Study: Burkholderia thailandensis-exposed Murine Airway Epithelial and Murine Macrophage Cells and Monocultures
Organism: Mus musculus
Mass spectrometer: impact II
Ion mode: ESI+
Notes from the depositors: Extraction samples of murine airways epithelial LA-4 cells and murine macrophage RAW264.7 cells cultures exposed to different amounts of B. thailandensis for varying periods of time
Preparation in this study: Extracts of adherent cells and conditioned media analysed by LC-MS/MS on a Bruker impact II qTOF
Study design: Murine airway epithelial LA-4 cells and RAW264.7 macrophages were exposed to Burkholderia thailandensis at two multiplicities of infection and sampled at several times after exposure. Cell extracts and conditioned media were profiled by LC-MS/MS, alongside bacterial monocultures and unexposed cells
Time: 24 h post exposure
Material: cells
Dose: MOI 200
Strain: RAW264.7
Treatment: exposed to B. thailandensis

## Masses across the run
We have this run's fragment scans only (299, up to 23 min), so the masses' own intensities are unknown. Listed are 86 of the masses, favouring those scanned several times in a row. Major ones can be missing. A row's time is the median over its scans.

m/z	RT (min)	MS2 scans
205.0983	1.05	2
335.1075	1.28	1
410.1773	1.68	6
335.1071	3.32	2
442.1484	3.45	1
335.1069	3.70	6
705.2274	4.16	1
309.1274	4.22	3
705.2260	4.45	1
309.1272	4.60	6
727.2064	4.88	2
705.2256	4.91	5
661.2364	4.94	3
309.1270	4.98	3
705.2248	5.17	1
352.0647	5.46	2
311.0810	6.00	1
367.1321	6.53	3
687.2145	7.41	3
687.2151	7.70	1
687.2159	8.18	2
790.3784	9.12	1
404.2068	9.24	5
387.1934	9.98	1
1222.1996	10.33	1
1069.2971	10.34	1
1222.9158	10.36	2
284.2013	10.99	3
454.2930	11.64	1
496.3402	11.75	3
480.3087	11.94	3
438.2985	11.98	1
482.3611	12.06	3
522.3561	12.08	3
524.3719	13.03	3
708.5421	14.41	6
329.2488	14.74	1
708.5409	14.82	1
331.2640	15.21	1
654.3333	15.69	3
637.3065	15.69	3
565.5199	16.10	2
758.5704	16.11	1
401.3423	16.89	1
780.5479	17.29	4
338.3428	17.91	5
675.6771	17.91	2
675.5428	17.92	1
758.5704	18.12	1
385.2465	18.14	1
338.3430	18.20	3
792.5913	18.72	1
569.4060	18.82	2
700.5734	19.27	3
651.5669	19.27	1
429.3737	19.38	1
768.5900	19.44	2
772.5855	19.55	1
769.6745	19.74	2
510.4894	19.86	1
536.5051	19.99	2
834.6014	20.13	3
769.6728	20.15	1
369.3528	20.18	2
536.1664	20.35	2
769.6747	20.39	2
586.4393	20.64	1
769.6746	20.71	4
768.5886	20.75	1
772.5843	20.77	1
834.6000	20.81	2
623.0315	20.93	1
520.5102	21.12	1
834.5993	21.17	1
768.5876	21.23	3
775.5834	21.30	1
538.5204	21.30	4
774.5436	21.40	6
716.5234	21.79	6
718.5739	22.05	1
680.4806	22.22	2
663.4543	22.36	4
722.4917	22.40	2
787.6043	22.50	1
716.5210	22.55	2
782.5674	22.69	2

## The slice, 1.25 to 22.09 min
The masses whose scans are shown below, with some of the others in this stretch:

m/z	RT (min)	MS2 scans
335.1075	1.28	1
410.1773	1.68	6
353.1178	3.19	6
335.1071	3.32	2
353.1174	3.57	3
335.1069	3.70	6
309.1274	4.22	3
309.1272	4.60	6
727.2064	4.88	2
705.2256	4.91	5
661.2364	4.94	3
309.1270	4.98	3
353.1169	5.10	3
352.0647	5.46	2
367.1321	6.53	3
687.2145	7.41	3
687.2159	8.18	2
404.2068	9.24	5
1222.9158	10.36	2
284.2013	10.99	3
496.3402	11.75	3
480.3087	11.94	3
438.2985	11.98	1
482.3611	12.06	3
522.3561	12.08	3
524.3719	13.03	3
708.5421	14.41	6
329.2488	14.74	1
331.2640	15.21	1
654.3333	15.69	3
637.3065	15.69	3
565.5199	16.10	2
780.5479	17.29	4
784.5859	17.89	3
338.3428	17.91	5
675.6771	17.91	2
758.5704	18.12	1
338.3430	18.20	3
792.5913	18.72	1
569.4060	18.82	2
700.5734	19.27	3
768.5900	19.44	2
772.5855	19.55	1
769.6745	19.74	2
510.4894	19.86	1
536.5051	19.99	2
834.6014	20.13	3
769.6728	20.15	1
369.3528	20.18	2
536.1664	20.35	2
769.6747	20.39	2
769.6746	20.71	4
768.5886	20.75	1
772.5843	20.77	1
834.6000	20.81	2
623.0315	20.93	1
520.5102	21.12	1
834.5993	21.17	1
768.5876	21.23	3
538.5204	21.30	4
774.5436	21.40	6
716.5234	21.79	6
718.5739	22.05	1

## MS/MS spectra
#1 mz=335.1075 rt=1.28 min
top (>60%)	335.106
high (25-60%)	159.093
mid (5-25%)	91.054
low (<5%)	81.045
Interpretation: Tentatively Penicillin G, CC1(C)SC2C(NC(=O)Cc3ccccc3)C(=O)N2C1C(=O)O or a related isomer (C16H18N2O4S, [M+H]+).
Fragment ions:
  81.045 C4H5N2+
  91.054 C7H7+
  159.093 C10H11N2+
  335.106 C16H19N2O4S+ precursor

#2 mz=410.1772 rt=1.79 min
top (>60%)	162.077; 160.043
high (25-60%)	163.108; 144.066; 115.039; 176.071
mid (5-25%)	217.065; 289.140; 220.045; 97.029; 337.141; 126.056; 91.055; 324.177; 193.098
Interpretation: Reads as magnesium adduct ion (MgC17H31O8Na+).

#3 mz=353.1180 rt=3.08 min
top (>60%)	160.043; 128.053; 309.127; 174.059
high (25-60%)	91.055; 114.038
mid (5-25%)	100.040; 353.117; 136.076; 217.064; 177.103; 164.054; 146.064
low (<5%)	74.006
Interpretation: [M+H]+ of C16H20N2O5S, probably Benzylpenicilloic acid, CC1(C)SC(C(NC(=O)Cc2ccccc2)C(=O)O)NC1C(=O)O. Class: Carboxylic acids and derivatives.
Fragment ions:
  91.055 C7H7+ benzyl/tropylium
  100.040 C4H6NO2+
  114.038 C5H8NS+
  128.053 C6H10NS+
  136.076 C8H10NO+
  146.064 C6H12NOS+
  160.043 C6H10NO2S+
  164.054 C9H10NS+
  174.059 C7H12NO2S+
  177.103 C10H13N2O+
  217.064 C8H13N2O3S+
  309.127 C15H21N2O3S+ (loss of CO2)
  353.117 C16H21N2O5S+ precursor
Chance of each structure for C16H20N2O5S [M+H]+:
  Benzylpenicilloic acid, CC1(C)SC(C(NC(=O)Cc2ccccc2)C(=O)O)NC1C(=O)O (70%)
  CC1(C)C(C(=O)O)N2C(=O)C(NC(=O)Cc3ccccc3)C2[SH]1O (7%)
  something else (23%)

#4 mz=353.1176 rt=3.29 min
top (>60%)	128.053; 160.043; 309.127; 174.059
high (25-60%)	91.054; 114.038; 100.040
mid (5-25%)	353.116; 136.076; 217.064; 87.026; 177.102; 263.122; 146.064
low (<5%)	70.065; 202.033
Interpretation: [M+H]+ of C16H20N2O5S, probably Benzylpenicilloic acid, CC1(C)SC(C(NC(=O)Cc2ccccc2)C(=O)O)NC1C(=O)O. Class: Carboxylic acids and derivatives.
Fragment ions:
  87.026 C4H7S+
  91.054 C7H7+ benzyl/tropylium
  100.040 C4H6NO2+
  114.038 C5H8NS+
  128.053 C6H10NS+
  136.076 C8H10NO+
  146.064 C6H12NOS+
  160.043 C6H10NO2S+
  174.059 C7H12NO2S+
  177.102 C10H13N2O+
  217.064 C8H13N2O3S+
  263.122 C14H19N2OS+ (loss of C2H2O4)
  309.127 C15H21N2O3S+ (loss of CO2)
  353.116 C16H21N2O5S+ precursor
Chance of each structure for C16H20N2O5S [M+H]+:
  Benzylpenicilloic acid, CC1(C)SC(C(NC(=O)Cc2ccccc2)C(=O)O)NC1C(=O)O (70%)
  CC1(C)C(C(=O)O)N2C(=O)C(NC(=O)Cc3ccccc3)C2[SH]1O (7%)
  something else (23%)

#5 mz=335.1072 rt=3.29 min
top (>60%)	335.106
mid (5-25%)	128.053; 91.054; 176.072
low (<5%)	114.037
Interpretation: Tentatively Penicillin G, CC1(C)SC2C(NC(=O)Cc3ccccc3)C(=O)N2C1C(=O)O or a related isomer (C16H18N2O4S, [M+H]+).
Fragment ions:
  91.054 C7H7+
  114.037 C5H8NS+
  128.053 C6H10NS+
  176.072 C10H10NO2+
  335.106 C16H19N2O4S+ precursor

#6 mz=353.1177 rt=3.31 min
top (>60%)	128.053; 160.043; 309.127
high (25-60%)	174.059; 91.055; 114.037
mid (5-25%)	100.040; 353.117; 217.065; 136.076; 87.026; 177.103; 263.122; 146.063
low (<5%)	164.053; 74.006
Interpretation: [M+H]+ of C16H20N2O5S, probably Benzylpenicilloic acid, CC1(C)SC(C(NC(=O)Cc2ccccc2)C(=O)O)NC1C(=O)O. Class: Carboxylic acids and derivatives.
Fragment ions:
  87.026 C4H7S+
  91.055 C7H7+ benzyl/tropylium
  100.040 C4H6NO2+
  114.037 C5H8NS+
  128.053 C6H10NS+
  136.076 C8H10NO+
  146.063 C6H12NOS+
  160.043 C6H10NO2S+
  164.053 C9H10NS+
  174.059 C7H12NO2S+
  177.103 C10H13N2O+
  217.065 C8H13N2O3S+
  263.122 C14H19N2OS+ (loss of C2H2O4)
  309.127 C15H21N2O3S+ (loss of CO2)
  353.117 C16H21N2O5S+ precursor
Chance of each structure for C16H20N2O5S [M+H]+:
  Benzylpenicilloic acid, CC1(C)SC(C(NC(=O)Cc2ccccc2)C(=O)O)NC1C(=O)O (70%)
  CC1(C)C(C(=O)O)N2C(=O)C(NC(=O)Cc3ccccc3)C2[SH]1O (7%)
  something else (23%)

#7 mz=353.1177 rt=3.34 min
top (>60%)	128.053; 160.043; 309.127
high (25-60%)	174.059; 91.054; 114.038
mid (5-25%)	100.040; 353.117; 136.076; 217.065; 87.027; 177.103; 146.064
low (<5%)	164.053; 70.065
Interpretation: [M+H]+ of C16H20N2O5S, probably Benzylpenicilloic acid, CC1(C)SC(C(NC(=O)Cc2ccccc2)C(=O)O)NC1C(=O)O. Class: Carboxylic acids and derivatives.
Fragment ions:
  87.027 C4H7S+
  91.054 C7H7+ benzyl/tropylium
  100.040 C4H6NO2+
  114.038 C5H8NS+
  128.053 C6H10NS+
  136.076 C8H10NO+
  146.064 C6H12NOS+
  160.043 C6H10NO2S+
  164.053 C9H10NS+
  174.059 C7H12NO2S+
  177.103 C10H13N2O+
  217.065 C8H13N2O3S+
  309.127 C15H21N2O3S+ (loss of CO2)
  353.117 C16H21N2O5S+ precursor
Chance of each structure for C16H20N2O5S [M+H]+:
  Benzylpenicilloic acid, CC1(C)SC(C(NC(=O)Cc2ccccc2)C(=O)O)NC1C(=O)O (70%)
  CC1(C)C(C(=O)O)N2C(=O)C(NC(=O)Cc3ccccc3)C2[SH]1O (7%)
  something else (23%)

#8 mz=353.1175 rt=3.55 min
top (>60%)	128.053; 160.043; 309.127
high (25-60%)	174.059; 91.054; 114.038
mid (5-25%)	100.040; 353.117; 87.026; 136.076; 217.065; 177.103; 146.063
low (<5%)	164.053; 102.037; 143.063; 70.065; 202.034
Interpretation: [M+H]+ of C16H20N2O5S, probably Benzylpenicilloic acid, CC1(C)SC(C(NC(=O)Cc2ccccc2)C(=O)O)NC1C(=O)O. Class: Carboxylic acids and derivatives.
Fragment ions:
  87.026 C4H7S+
  91.054 C7H7+ benzyl/tropylium
  100.040 C4H6NO2+
  102.037 C4H8NS+
  114.038 C5H8NS+
  128.053 C6H10NS+
  136.076 C8H10NO+
  146.063 C6H12NOS+
  160.043 C6H10NO2S+
  164.053 C9H10NS+
  174.059 C7H12NO2S+
  177.103 C10H13N2O+
  217.065 C8H13N2O3S+
  309.127 C15H21N2O3S+ (loss of CO2)
  353.117 C16H21N2O5S+ precursor
Chance of each structure for C16H20N2O5S [M+H]+:
  Benzylpenicilloic acid, CC1(C)SC(C(NC(=O)Cc2ccccc2)C(=O)O)NC1C(=O)O (70%)
  CC1(C)C(C(=O)O)N2C(=O)C(NC(=O)Cc3ccccc3)C2[SH]1O (7%)
  something else (23%)

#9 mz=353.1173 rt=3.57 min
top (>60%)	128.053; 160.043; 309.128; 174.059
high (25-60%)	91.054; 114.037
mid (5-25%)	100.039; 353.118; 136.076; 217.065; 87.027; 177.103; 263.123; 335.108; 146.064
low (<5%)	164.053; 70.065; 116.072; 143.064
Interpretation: [M+H]+ of C16H20N2O5S, probably Benzylpenicilloic acid, CC1(C)SC(C(NC(=O)Cc2ccccc2)C(=O)O)NC1C(=O)O. Class: Carboxylic acids and derivatives.
Fragment ions:
  70.065 C4H8N+
  87.027 C4H7S+
  91.054 C7H7+ benzyl/tropylium
  100.039 C4H6NO2+
  114.037 C5H8NS+
  128.053 C6H10NS+
  136.076 C8H10NO+
  146.064 C6H12NOS+
  160.043 C6H10NO2S+
  164.053 C9H10NS+
  174.059 C7H12NO2S+
  177.103 C10H13N2O+
  217.065 C8H13N2O3S+
  263.123 C14H19N2OS+ (loss of C2H2O4)
  309.128 C15H21N2O3S+ (loss of CO2)
  335.108 C16H19N2O4S+ (loss of H2O)
  353.118 C16H21N2O5S+ precursor
Chance of each structure for C16H20N2O5S [M+H]+:
  Benzylpenicilloic acid, CC1(C)SC(C(NC(=O)Cc2ccccc2)C(=O)O)NC1C(=O)O (70%)
  CC1(C)C(C(=O)O)N2C(=O)C(NC(=O)Cc3ccccc3)C2[SH]1O (7%)
  something else (23%)

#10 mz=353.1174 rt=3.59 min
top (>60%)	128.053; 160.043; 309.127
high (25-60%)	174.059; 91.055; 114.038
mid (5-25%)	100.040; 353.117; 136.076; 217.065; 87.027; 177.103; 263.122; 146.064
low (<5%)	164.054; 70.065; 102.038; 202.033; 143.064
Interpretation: [M+H]+ of C16H20N2O5S, probably Benzylpenicilloic acid, CC1(C)SC(C(NC(=O)Cc2ccccc2)C(=O)O)NC1C(=O)O. Class: Carboxylic acids and derivatives.
Fragment ions:
  70.065 C4H8N+
  87.027 C4H7S+
  91.055 C7H7+ benzyl/tropylium
  100.040 C4H6NO2+
  114.038 C5H8NS+
  128.053 C6H10NS+
  136.076 C8H10NO+
  146.064 C6H12NOS+
  160.043 C6H10NO2S+
  164.054 C9H10NS+
  174.059 C7H12NO2S+
  177.103 C10H13N2O+
  217.065 C8H13N2O3S+
  263.122 C14H19N2OS+ (loss of C2H2O4)
  309.127 C15H21N2O3S+ (loss of CO2)
  353.117 C16H21N2O5S+ precursor
Chance of each structure for C16H20N2O5S [M+H]+:
  Benzylpenicilloic acid, CC1(C)SC(C(NC(=O)Cc2ccccc2)C(=O)O)NC1C(=O)O (70%)
  CC1(C)C(C(=O)O)N2C(=O)C(NC(=O)Cc3ccccc3)C2[SH]1O (7%)
  something else (23%)

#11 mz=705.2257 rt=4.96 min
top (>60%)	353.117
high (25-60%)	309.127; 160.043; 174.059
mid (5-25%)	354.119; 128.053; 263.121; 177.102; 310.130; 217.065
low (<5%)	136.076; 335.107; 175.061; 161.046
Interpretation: Ion formula probably C32H41N4O10S2+. Class: Carboxylic acids and derivatives.
Fragment ions:
  128.053 C6H10NS+
  136.076 C8H10NO+
  160.043 C6H10NO2S+
  174.059 C7H12NO2S+
  177.102 C10H13N2O+
  263.121 C14H19N2OS+

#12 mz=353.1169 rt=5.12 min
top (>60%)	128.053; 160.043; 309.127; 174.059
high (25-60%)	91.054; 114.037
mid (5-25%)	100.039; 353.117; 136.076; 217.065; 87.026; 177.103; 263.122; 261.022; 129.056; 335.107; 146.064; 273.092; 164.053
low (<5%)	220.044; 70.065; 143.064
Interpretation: [M+H]+ of C16H20N2O5S, probably Benzylpenicilloic acid, CC1(C)SC(C(NC(=O)Cc2ccccc2)C(=O)O)NC1C(=O)O.
Fragment ions:
  70.065 C4H8N+
  87.026 C4H7S+
  91.054 C7H7+ benzyl/tropylium
  100.039 C4H6NO2+
  114.037 C5H8NS+
  128.053 C6H10NS+
  136.076 C8H10NO+
  143.064 C6H11N2S+
  146.064 C6H12NOS+
  160.043 C6H10NO2S+
  164.053 C9H10NS+
  174.059 C7H12NO2S+
  177.103 C10H13N2O+
  217.065 C8H13N2O3S+
  220.044 C11H10NO2S+
  261.022 C13H9O4S+
  263.122 C14H19N2OS+ (loss of C2H2O4)
  273.092 C11H17N2O4S+ (loss of C5H4O)
  309.127 C15H21N2O3S+ (loss of CO2)
  335.107 C16H19N2O4S+ (loss of H2O)
  353.117 C16H21N2O5S+ precursor
Chance of each structure for C16H20N2O5S [M+H]+:
  Benzylpenicilloic acid, CC1(C)SC(C(NC(=O)Cc2ccccc2)C(=O)O)NC1C(=O)O (70%)
  CC1(C)C(C(=O)O)N2C(=O)C(NC(=O)Cc3ccccc3)C2[SH]1O (7%)
  something else (23%)

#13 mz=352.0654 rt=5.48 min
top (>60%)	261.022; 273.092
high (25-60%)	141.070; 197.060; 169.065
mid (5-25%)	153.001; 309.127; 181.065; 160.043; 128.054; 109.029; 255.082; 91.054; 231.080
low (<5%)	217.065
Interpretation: Small ions: 141.070 C11H9+, 91.054 C7H7+. Ranked ion formulas (unconfirmed): C16H15FNO5S+ 0.11; C19H14NO4S+ 0.10. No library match.

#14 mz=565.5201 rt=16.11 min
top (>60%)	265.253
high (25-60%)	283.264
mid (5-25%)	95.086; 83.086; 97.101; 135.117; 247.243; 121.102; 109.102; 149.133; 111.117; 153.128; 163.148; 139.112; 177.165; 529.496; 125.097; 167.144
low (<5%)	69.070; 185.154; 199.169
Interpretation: Composition C36H69O4+; not identified further.
Fragment ions:
  69.070 C5H9+
  83.086 C6H11+
  95.086 C7H11+
  97.101 C7H13+
  109.102 C8H13+
  111.117 C8H15+
  121.102 C9H13+
  125.097 C8H13O+
  135.117 C10H15+
  139.112 C9H15O+
  149.133 C11H17+
  153.128 C10H17O+
  163.148 C12H19+
  167.144 C11H19O+
  177.165 C13H21+
  247.243 C18H31+
  265.253 C18H33O+
  283.264 C18H35O2+
  529.496 C36H65O2+ (loss of 2 H2O)

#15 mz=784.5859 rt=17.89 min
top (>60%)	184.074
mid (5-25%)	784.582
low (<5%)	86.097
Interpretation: Ion C44H83NO8P+, likely [M+H]+ of C44H82NO8P; structure open.

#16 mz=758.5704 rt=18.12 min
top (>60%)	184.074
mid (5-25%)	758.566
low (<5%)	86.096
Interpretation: Probably PC 34:2, C42H80NO8P, as [M+H]+.

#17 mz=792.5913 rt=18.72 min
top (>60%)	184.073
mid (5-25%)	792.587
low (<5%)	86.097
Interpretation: Ion formula probably C46H83NO7P+.

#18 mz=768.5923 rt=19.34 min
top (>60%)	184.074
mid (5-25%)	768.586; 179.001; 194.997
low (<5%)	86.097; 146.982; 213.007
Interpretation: Composition C44H83NO7P+; not identified further. Class: Glycerophospholipids.
Fragment ions:
  86.097 C5H12N+
  768.586 C44H83NO7P+ precursor

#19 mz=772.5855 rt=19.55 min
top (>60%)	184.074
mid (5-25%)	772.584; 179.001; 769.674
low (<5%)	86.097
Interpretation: Ion C43H83NO8P+, likely [M+H]+ of C43H82NO8P; structure open. Class: Glycerophospholipids.
Fragment ions:
  86.097 C5H12N+
  772.584 C43H83NO8P+ precursor

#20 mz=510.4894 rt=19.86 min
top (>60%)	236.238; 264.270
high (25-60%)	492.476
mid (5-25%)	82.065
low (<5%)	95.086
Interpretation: Ion C32H64NO3+, likely [M+H]+ of C32H63NO3; structure open. Class: Sphingolipids.
Fragment ions:
  82.065 C5H8N+
  95.086 C7H11+
  236.238 C16H30N+
  264.270 C18H34N+
  492.476 C32H62NO2+ (loss of H2O)

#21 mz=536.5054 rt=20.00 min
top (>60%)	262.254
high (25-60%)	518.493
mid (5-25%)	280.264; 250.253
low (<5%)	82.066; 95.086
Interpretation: Ion C34H66NO3+, likely [M+H]+ of C34H65NO3; structure open. Class: Sphingolipids.
Fragment ions:
  250.253 C17H32N+
  262.254 C18H32N+
  280.264 C18H34NO+
  518.493 C34H64NO2+ (loss of H2O)

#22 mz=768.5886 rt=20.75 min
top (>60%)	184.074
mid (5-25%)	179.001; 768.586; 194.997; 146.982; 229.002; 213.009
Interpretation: Composition C44H83NO7P+; not identified further. Class: Glycerophospholipids. This scan alone may not settle the call.

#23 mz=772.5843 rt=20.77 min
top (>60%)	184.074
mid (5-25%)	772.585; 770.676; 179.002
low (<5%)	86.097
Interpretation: Ion C43H83NO8P+, likely [M+H]+ of C43H82NO8P; structure open.

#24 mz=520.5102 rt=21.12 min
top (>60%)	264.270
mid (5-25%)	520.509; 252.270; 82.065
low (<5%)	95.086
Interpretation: Composition C34H66NO2+; not identified further. Class: Sphingolipids.
Fragment ions:
  82.065 C5H8N+
  252.270 C17H34N+
  264.270 C18H34N+
  520.509 C34H66NO2+ precursor

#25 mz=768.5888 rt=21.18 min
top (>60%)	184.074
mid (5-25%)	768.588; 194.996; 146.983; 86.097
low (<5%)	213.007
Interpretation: Composition C44H83NO7P+; not identified further. Class: Glycerophospholipids.
Fragment ions:
  86.097 C5H12N+
  768.588 C44H83NO7P+ precursor

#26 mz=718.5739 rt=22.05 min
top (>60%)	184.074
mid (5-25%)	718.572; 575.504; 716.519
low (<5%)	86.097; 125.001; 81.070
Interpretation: ether phosphatidylcholine; PC O-32:1; C40H80NO7P; [M+H]+.
Fragment ions:
  86.097 C5H12N+
  575.504 C37H67O4+
  718.572 C40H81NO7P+ precursor

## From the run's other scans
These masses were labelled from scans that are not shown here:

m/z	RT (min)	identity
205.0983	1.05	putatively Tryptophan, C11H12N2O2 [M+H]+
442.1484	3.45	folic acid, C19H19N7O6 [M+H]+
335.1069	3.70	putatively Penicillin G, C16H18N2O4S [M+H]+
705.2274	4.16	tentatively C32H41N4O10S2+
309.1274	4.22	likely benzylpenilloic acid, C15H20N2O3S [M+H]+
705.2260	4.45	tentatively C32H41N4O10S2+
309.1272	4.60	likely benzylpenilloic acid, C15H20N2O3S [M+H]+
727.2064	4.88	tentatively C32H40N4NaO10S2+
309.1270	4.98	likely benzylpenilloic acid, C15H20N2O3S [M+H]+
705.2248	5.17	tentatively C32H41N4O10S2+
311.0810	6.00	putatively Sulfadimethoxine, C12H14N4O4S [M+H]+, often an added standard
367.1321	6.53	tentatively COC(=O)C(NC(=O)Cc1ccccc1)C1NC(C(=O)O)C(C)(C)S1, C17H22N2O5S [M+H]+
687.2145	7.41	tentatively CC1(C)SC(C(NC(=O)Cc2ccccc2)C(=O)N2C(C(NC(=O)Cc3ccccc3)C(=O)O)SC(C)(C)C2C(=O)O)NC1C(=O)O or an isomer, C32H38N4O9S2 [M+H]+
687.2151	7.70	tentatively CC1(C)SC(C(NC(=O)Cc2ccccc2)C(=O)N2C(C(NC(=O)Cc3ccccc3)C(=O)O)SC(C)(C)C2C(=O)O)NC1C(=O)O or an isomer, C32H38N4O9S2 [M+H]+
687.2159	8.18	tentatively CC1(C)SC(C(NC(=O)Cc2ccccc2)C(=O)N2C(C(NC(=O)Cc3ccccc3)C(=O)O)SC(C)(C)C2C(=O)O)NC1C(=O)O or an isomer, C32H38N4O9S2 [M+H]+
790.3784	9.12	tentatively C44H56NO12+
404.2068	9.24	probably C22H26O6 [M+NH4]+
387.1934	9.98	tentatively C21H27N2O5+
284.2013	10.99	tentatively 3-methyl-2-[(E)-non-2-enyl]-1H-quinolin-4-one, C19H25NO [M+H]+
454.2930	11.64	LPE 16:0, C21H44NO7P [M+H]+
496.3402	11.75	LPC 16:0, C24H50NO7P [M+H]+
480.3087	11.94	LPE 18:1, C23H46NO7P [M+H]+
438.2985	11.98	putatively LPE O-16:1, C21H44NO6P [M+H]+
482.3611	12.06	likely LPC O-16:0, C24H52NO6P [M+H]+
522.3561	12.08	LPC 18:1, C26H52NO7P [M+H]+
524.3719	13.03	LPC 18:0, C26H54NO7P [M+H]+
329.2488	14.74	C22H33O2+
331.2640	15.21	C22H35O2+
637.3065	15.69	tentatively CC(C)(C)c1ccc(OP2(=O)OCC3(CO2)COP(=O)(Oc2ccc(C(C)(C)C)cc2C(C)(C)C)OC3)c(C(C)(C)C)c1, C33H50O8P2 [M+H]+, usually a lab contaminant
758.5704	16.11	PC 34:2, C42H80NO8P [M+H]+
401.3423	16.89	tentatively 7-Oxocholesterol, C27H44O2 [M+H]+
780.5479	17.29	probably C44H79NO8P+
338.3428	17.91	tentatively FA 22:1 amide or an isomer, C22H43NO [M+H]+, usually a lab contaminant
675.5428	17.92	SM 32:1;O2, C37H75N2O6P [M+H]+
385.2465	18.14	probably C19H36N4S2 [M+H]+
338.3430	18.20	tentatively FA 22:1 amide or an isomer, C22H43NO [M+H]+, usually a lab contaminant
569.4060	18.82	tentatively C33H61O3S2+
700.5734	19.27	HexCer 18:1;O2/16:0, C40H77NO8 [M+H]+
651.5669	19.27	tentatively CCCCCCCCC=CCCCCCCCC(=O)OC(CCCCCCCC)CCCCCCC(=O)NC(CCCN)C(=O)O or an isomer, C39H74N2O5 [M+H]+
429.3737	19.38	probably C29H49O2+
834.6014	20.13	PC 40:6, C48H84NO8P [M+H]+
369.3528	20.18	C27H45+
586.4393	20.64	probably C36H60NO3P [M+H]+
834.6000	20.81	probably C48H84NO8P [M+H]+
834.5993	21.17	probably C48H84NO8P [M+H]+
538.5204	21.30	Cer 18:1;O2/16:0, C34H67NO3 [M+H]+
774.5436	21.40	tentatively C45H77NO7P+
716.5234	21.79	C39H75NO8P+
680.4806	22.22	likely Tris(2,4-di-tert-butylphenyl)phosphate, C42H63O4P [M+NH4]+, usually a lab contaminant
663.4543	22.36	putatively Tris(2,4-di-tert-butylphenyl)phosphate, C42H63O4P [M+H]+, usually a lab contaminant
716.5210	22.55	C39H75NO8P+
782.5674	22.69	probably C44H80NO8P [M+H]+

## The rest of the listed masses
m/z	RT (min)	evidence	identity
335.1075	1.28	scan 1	tentatively Penicillin G or an isomer, C16H18N2O4S [M+H]+
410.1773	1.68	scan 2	probably a magnesium adduct ion
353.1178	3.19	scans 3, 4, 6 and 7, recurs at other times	likely Benzylpenicilloic acid, C16H20N2O5S [M+H]+ (perhaps background, or a peak's tail)
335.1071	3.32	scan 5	tentatively Penicillin G or an isomer, C16H18N2O4S [M+H]+
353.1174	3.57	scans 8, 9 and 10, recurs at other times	likely Benzylpenicilloic acid, C16H20N2O5S [M+H]+ (perhaps background, or a peak's tail)
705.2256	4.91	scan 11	tentatively C32H41N4O10S2+
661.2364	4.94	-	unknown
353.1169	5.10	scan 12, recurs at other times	likely Benzylpenicilloic acid, C16H20N2O5S [M+H]+ (perhaps background, or a peak's tail)
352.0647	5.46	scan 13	unknown
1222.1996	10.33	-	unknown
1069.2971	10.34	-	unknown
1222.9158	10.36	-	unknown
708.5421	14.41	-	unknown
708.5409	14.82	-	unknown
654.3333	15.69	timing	probably [M+NH4]+ of the molecule that gives 637.3065 (C33H50O8P2), usually a lab contaminant
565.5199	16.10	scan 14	C36H69O4+
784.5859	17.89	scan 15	probably C44H82NO8P [M+H]+
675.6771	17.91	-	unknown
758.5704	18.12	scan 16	likely PC 34:2, C42H80NO8P [M+H]+
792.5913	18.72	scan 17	tentatively C46H83NO7P+
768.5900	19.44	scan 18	C44H83NO7P+
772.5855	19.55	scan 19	probably C43H82NO8P [M+H]+
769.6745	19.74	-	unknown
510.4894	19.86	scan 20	probably C32H63NO3 [M+H]+
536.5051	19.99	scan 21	probably C34H65NO3 [M+H]+
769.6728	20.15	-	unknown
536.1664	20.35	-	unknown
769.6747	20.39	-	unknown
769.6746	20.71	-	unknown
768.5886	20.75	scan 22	probably C44H83NO7P+
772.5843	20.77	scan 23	probably C43H82NO8P [M+H]+
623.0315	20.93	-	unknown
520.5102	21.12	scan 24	C34H66NO2+
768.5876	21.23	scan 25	C44H83NO7P+
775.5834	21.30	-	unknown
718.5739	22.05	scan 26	PC O-32:1, C40H80NO7P [M+H]+
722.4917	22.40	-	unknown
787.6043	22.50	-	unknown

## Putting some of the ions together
- At 15.69 min, 2 masses probably come from one molecule, tentatively CC(C)(C)c1ccc(OP2(=O)OCC3(CO2)COP(=O)(Oc2ccc(C(C)(C)C)cc2C(C)(C)C)OC3)c(C(C)(C)C)c1 (C33H50O8P2), usually a lab contaminant: 637.3065 [M+H]+ and 654.3333 [M+NH4]+.